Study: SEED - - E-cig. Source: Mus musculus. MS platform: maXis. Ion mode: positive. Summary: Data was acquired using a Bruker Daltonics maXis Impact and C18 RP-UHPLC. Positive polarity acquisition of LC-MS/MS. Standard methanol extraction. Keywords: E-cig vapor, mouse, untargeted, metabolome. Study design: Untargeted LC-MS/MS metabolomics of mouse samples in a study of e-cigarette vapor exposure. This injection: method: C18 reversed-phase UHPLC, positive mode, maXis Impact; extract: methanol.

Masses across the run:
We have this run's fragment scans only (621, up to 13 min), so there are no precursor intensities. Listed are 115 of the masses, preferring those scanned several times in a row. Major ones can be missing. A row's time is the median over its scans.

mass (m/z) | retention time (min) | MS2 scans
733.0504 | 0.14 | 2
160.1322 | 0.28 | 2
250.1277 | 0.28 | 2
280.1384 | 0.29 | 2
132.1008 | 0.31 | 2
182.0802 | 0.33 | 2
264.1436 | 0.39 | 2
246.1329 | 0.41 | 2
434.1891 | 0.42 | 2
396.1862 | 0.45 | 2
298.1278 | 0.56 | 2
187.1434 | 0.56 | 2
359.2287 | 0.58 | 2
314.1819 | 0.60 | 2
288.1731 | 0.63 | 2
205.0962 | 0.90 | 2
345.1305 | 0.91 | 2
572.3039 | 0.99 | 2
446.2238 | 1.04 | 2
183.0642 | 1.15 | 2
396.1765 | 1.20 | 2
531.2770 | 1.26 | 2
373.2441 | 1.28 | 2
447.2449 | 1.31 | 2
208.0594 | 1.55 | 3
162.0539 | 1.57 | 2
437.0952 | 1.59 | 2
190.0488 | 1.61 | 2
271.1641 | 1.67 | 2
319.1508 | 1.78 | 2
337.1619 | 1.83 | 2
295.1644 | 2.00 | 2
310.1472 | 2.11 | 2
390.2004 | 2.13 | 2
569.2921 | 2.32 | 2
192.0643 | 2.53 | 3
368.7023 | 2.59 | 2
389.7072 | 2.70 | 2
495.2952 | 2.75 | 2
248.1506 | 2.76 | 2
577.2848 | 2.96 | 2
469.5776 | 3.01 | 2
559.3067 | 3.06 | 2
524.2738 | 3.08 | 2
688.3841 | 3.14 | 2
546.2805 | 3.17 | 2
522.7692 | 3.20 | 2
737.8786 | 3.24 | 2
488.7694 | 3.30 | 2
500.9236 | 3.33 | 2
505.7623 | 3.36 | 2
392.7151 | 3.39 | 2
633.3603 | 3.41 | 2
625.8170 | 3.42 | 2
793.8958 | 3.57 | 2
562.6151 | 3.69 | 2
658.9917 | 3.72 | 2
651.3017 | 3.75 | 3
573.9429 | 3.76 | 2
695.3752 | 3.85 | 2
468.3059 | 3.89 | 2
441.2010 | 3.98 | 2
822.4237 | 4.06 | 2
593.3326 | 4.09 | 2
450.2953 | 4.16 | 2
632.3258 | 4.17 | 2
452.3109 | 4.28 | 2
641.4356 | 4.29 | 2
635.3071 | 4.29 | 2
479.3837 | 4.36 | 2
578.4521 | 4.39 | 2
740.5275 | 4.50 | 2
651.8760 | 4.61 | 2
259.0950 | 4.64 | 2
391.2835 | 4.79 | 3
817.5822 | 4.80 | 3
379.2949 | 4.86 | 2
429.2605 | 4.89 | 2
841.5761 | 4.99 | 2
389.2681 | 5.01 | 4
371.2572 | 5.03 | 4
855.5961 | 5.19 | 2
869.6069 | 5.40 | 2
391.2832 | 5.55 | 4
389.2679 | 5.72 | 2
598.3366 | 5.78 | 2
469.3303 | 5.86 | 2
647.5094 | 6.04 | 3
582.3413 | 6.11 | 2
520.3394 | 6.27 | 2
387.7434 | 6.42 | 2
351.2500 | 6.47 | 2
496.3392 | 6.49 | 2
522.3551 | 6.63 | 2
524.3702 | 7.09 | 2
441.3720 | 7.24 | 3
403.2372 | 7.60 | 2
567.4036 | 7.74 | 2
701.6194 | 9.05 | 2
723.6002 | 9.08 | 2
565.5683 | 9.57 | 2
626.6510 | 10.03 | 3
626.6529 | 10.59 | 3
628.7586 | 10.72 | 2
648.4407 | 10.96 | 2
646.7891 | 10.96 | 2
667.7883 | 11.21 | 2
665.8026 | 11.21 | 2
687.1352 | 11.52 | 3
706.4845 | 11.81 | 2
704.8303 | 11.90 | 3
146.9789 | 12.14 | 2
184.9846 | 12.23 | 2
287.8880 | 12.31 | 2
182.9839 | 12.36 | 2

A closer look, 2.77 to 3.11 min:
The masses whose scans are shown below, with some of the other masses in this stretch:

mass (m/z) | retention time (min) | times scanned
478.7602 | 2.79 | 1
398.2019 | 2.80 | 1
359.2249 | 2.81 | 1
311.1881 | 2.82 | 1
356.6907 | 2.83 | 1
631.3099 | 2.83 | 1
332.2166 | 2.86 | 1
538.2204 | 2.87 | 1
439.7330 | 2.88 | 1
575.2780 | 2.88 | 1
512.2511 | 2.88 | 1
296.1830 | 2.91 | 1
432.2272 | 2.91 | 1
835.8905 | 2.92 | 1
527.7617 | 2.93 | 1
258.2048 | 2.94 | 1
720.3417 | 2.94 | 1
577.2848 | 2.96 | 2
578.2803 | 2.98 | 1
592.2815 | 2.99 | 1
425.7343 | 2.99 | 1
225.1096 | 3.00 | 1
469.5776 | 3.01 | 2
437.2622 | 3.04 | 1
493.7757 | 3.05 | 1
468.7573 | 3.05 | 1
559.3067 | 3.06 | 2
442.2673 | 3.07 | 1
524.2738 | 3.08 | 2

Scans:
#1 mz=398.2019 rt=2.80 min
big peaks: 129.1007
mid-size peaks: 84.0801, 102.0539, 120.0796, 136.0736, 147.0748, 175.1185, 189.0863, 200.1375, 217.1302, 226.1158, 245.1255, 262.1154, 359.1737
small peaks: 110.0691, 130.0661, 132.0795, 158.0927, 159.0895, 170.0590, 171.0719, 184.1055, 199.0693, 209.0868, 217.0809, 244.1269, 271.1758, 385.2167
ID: Small ions: 132.0795 C9H10N+, 120.0796 C8H10N+, 102.0539 C4H8NO2+, 84.0801 C5H10N+. No confident formula. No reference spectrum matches.

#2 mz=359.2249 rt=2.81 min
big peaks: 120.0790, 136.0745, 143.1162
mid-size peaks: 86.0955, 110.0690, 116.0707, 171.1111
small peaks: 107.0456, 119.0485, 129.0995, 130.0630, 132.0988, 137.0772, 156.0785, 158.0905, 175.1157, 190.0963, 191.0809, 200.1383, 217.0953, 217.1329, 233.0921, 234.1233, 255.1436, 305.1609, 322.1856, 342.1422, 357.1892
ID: Small ions: 116.0707 C5H10NO2+, 86.0955 C5H12N+. No confident formula. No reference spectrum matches.

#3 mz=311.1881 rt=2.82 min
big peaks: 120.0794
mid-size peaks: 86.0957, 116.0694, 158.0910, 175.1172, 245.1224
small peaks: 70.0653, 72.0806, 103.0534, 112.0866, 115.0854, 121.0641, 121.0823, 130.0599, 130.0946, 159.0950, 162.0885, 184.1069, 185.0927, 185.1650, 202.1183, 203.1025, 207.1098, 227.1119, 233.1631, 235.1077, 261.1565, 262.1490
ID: Small ions: 115.0854 C5H11N2O+, 86.0957 C5H12N+, 72.0806 C4H10N+. Candidate ion formulas, none certain: C16H28N2O2P+ 0.09. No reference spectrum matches.

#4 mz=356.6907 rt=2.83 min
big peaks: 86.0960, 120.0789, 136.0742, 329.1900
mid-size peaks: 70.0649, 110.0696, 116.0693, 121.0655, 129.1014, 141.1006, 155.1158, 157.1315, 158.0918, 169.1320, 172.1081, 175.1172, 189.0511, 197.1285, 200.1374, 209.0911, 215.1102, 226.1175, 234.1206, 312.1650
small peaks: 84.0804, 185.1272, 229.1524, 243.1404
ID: Small ions: 116.0693 C5H10NO2+, 86.0960 C5H12N+, 84.0804 C5H10N+, 70.0649 C4H8N+. No confident formula. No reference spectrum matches.

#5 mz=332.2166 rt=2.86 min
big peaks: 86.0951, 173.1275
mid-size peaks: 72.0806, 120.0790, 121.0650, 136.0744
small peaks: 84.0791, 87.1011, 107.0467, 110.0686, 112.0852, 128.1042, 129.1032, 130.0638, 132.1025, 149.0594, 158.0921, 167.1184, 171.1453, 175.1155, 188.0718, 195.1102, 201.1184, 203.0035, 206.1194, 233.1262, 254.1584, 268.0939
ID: Ion C15H30N3O5+, likely [M+H]+ of C15H29N3O5; structure open.
Peak formulas, by exact mass: m/z 72.0806 C4H10N+; m/z 84.0791 C5H10N+; m/z 86.0951 C5H12N+; m/z 112.0852 C5H10N3+; m/z 120.0790 C8H10N+; m/z 121.0650 C8H9O+; m/z 130.0638 C9H8N+; m/z 136.0744 C8H10NO+; m/z 149.0594 C9H9O2+; m/z 158.0921 C6H12N3O2+; m/z 173.1275 C8H17N2O2+; m/z 233.1262 C13H17N2O2+
Candidates for C15H29N3O5 [M+H]+, with the chance of each: Ser-Leu-Leu, CC(C)CC(NC(=O)C(CC(C)C)NC(=O)C(N)CO)C(=O)O (0.08); Ser-Leu-Ile, CCC(C)C(NC(=O)C(CC(C)C)NC(=O)C(N)CO)C(=O)O (0.05); Ser-Ile-Ile, CCC(C)C(NC(=O)C(NC(=O)C(N)CO)C(C)CC)C(=O)O (0.05); Ser-Ile-Leu, CCC(C)C(NC(=O)C(N)CO)C(=O)NC(CC(C)C)C(=O)O (0.04); something else (0.78)

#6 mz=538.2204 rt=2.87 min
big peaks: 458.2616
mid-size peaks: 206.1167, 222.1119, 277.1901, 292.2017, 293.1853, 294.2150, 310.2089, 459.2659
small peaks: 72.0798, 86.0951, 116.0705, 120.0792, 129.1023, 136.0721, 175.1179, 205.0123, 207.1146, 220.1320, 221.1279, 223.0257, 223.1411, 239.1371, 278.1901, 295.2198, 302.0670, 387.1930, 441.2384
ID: Ion C25H36N3O8S+, likely [M+H]+ of C25H35N3O8S; structure open.
Peak formulas, by exact mass: m/z 72.0798 C4H10N+; m/z 86.0951 C5H12N+; m/z 116.0705 C5H10NO2+; m/z 120.0792 C8H10N+; m/z 129.1023 C6H13N2O+; m/z 206.1167 C12H16NO2+; m/z 220.1320 C13H18NO2+; m/z 221.1279 C12H17N2O2+; m/z 222.1119 C12H16NO3+; m/z 223.1411 C12H19N2O2+; m/z 239.1371 C12H19N2O3+; m/z 294.2150 C16H28N3O2+; m/z 302.0670 C12H16NO6S+; m/z 310.2089 C16H28N3O3+; m/z 441.2384 C25H33N2O5+ (H3NO3S lost); m/z 458.2616 C25H36N3O5+ (SO3 lost)

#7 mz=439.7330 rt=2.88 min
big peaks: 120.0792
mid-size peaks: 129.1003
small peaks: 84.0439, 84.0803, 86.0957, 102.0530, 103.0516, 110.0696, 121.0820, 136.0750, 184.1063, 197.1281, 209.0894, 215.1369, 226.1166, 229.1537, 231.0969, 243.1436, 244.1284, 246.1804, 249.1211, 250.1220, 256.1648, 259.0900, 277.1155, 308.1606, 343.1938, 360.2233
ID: Small ions: 86.0957 C5H12N+, 84.0803 C5H10N+. No confident formula. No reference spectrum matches.

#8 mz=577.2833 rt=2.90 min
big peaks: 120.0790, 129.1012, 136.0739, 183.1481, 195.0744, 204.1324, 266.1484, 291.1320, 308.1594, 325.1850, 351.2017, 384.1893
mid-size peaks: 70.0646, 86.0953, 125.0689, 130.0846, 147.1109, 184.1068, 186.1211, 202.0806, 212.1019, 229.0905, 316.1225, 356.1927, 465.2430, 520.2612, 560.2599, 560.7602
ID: Small ions: 147.1109 C6H15N2O2+, 86.0953 C5H12N+, 70.0646 C4H8N+. Candidate ion formulas, none certain: C28H41N4O9+ 0.20. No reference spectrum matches.

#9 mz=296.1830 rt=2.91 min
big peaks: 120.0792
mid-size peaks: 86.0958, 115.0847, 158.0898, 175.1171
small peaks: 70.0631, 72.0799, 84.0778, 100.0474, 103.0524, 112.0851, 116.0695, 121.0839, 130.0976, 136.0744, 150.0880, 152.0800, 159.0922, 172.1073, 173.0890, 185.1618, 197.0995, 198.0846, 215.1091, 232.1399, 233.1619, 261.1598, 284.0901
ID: Small ions: 116.0695 C5H10NO2+, 115.0847 C5H11N2O+, 86.0958 C5H12N+, 72.0799 C4H10N+. Candidate ion formulas, none certain: C16H26NO4+ 0.15. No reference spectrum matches.

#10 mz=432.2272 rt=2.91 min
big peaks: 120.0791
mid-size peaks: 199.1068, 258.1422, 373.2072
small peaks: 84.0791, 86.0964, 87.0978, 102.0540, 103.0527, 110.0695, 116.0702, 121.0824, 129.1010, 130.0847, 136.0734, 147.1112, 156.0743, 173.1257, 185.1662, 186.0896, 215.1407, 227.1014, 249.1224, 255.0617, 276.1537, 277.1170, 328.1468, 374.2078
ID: Small ions: 102.0540 C4H8NO2+, 86.0964 C5H12N+, 84.0791 C5H10N+. No confident formula. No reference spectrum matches.

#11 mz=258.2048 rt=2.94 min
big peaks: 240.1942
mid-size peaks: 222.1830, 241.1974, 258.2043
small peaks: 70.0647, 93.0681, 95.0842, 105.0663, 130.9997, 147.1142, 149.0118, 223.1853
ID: Ion C14H28NO3+, likely [M+H]+ of C14H27NO3; structure open.
Peak formulas, by exact mass: m/z 70.0647 C4H8N+; m/z 222.1830 C14H24NO+ (2 H2O lost); m/z 240.1942 C14H26NO2+ (H2O lost); m/z 258.2043 C14H28NO3+ (precursor)
Candidates for C14H27NO3 [M+H]+, with the chance of each: CC1NC(CCCCCCCC(=O)O)CCC1O (0.21); something else (0.79)

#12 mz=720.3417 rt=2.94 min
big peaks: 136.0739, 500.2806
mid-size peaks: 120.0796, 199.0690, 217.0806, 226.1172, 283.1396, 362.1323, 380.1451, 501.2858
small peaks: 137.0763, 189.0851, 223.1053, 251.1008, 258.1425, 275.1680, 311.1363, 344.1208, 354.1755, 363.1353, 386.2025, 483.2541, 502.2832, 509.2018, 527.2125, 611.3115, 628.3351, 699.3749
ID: Small ions: 120.0796 C8H10N+. No confident formula. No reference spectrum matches.

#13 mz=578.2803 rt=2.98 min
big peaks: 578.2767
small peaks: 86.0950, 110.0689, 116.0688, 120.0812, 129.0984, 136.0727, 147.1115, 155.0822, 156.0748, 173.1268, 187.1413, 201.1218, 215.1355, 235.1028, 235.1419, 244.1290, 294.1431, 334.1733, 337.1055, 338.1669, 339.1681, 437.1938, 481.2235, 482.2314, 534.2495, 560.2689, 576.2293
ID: Losses from the precursor: H2O to 560.2689. Small ions: 116.0688 C5H10NO2+, 86.0950 C5H12N+. No confident formula. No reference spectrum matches.

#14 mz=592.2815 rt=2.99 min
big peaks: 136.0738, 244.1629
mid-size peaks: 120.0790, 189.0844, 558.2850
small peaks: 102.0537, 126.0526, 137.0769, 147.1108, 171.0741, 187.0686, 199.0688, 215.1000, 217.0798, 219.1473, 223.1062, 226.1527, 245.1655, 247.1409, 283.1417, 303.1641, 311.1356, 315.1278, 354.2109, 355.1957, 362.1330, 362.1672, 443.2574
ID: Small ions: 147.1108 C6H15N2O2+, 102.0537 C4H8NO2+. No confident formula. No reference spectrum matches.

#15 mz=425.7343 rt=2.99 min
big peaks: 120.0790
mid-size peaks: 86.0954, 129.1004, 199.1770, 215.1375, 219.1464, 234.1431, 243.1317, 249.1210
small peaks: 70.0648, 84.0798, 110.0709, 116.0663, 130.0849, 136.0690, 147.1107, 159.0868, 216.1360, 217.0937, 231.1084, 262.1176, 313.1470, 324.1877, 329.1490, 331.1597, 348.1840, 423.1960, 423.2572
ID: Small ions: 147.1107 C6H15N2O2+, 86.0954 C5H12N+, 84.0798 C5H10N+, 70.0648 C4H8N+. No confident formula. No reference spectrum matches.

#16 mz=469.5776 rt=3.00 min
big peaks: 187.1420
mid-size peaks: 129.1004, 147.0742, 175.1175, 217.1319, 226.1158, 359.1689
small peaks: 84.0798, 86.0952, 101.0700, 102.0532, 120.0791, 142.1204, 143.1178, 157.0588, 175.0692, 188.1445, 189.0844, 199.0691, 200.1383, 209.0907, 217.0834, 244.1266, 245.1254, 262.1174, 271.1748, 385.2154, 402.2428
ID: Small ions: 147.0742 C5H11N2O3+, 143.1178 C7H15N2O+, 102.0532 C4H8NO2+, 101.0700 C4H9N2O+, 86.0952 C5H12N+, 84.0798 C5H10N+. No confident formula. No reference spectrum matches.

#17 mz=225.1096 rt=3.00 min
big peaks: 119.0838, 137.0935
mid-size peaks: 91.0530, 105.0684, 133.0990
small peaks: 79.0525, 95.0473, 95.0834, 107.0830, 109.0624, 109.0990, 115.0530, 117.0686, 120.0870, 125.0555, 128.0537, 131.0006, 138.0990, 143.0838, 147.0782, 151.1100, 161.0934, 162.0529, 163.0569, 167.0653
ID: Ion formula C12H17O4+; adduct and structure open.
Peak formulas, by exact mass: m/z 79.0525 C6H7+; m/z 91.0530 C7H7+; m/z 95.0473 C6H7O+; m/z 95.0834 C7H11+; m/z 105.0684 C8H9+; m/z 109.0990 C8H13+; m/z 117.0686 C9H9+; m/z 119.0838 C9H11+; m/z 133.0990 C10H13+ (C2H4O4 lost); m/z 143.0838 C11H11+; m/z 147.0782 C10H11O+ (C2H6O3 lost); m/z 151.1100 C10H15O+ (C2H2O3 lost); m/z 161.0934 C11H13O+ (CH2O2 + H2O lost)

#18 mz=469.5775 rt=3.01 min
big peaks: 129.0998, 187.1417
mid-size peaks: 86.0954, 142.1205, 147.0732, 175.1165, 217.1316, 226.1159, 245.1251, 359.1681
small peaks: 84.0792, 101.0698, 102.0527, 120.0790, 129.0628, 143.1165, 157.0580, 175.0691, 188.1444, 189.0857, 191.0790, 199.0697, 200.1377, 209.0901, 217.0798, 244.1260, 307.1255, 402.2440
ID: Small ions: 102.0527 C4H8NO2+, 101.0698 C4H9N2O+, 86.0954 C5H12N+, 84.0792 C5H10N+. No confident formula. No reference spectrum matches.

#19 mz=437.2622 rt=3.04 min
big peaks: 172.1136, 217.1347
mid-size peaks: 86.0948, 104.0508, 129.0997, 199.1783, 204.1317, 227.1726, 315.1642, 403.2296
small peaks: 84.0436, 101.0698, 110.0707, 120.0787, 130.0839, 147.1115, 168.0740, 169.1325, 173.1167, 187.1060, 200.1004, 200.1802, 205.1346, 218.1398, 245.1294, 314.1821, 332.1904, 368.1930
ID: Small ions: 101.0698 C4H9N2O+, 86.0948 C5H12N+, 84.0436 C4H6NO+. No confident formula. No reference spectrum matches.

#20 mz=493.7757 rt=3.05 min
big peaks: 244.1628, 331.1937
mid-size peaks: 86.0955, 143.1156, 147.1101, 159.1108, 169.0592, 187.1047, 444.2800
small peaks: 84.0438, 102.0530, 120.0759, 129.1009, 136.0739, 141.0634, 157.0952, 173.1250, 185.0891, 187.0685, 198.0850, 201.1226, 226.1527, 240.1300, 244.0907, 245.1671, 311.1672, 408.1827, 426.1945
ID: Small ions: 102.0530 C4H8NO2+, 86.0955 C5H12N+, 84.0438 C4H6NO+. No confident formula. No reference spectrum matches.

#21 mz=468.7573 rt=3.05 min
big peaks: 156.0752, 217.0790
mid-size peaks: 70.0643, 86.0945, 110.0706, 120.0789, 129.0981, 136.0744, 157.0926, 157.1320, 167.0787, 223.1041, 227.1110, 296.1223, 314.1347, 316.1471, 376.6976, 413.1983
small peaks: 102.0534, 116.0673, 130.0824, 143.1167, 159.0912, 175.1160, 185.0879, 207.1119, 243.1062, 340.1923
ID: Small ions: 102.0534 C4H8NO2+, 86.0945 C5H12N+, 70.0643 C4H8N+. No confident formula. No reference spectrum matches.

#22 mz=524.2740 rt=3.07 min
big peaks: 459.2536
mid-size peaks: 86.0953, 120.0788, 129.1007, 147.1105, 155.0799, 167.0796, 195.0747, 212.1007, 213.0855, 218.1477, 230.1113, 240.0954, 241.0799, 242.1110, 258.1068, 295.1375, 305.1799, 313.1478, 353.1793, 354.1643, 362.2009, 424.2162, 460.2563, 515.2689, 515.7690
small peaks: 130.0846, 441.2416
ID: Small ions: 147.1105 C6H15N2O2+, 86.0953 C5H12N+. No confident formula. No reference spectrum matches.

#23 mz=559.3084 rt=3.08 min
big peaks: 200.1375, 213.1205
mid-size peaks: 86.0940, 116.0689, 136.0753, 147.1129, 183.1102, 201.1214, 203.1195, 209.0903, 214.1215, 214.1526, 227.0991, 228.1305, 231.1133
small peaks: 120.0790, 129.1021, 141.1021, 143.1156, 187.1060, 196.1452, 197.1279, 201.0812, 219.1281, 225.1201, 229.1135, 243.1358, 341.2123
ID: Ion C24H43N6O9+, likely [M+H]+ of C24H42N6O9; structure open. A better scan would help confirm this.
Peak formulas, by exact mass: m/z 116.0689 C5H10NO2+; m/z 120.0790 C8H10N+; m/z 129.1021 C6H13N2O+; m/z 136.0753 C8H10NO+; m/z 141.1021 C7H13N2O+; m/z 147.1129 C6H15N2O2+; m/z 187.1060 C8H15N2O3+; m/z 197.1279 C10H17N2O2+; m/z 200.1375 C9H18N3O2+; m/z 201.1214 C9H17N2O3+; m/z 209.0903 C10H13N2O3+; m/z 213.1205 C10H17N2O3+; m/z 214.1526 C10H20N3O2+; m/z 229.1135 C5H17N4O6+; m/z 231.1133 C18H15+; m/z 243.1358 C16H19O2+

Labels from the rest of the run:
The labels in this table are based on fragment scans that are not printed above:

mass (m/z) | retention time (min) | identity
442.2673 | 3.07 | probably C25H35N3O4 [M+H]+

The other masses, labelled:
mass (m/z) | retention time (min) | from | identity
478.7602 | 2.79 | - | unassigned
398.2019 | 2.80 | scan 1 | unassigned
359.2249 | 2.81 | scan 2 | unassigned
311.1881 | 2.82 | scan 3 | unassigned
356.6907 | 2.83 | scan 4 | unassigned
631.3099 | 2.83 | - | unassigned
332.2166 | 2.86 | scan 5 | probably C15H29N3O5 [M+H]+
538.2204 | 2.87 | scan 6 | probably C25H35N3O8S [M+H]+
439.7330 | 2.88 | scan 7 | unassigned
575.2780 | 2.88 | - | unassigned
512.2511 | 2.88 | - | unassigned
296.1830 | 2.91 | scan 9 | unassigned
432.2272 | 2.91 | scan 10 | unassigned
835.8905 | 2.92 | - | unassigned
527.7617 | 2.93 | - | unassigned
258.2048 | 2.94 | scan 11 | probably C14H27NO3 [M+H]+
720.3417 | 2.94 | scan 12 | unassigned
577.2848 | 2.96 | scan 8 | unassigned
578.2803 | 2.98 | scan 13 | unassigned
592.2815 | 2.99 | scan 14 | unassigned
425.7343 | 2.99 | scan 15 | unassigned
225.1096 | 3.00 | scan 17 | C12H17O4+
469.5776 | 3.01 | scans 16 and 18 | unassigned
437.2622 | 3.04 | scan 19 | unassigned
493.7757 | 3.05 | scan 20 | unassigned
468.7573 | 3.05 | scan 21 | unassigned
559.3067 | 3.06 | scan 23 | probably C24H42N6O9 [M+H]+
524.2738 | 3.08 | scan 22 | unassigned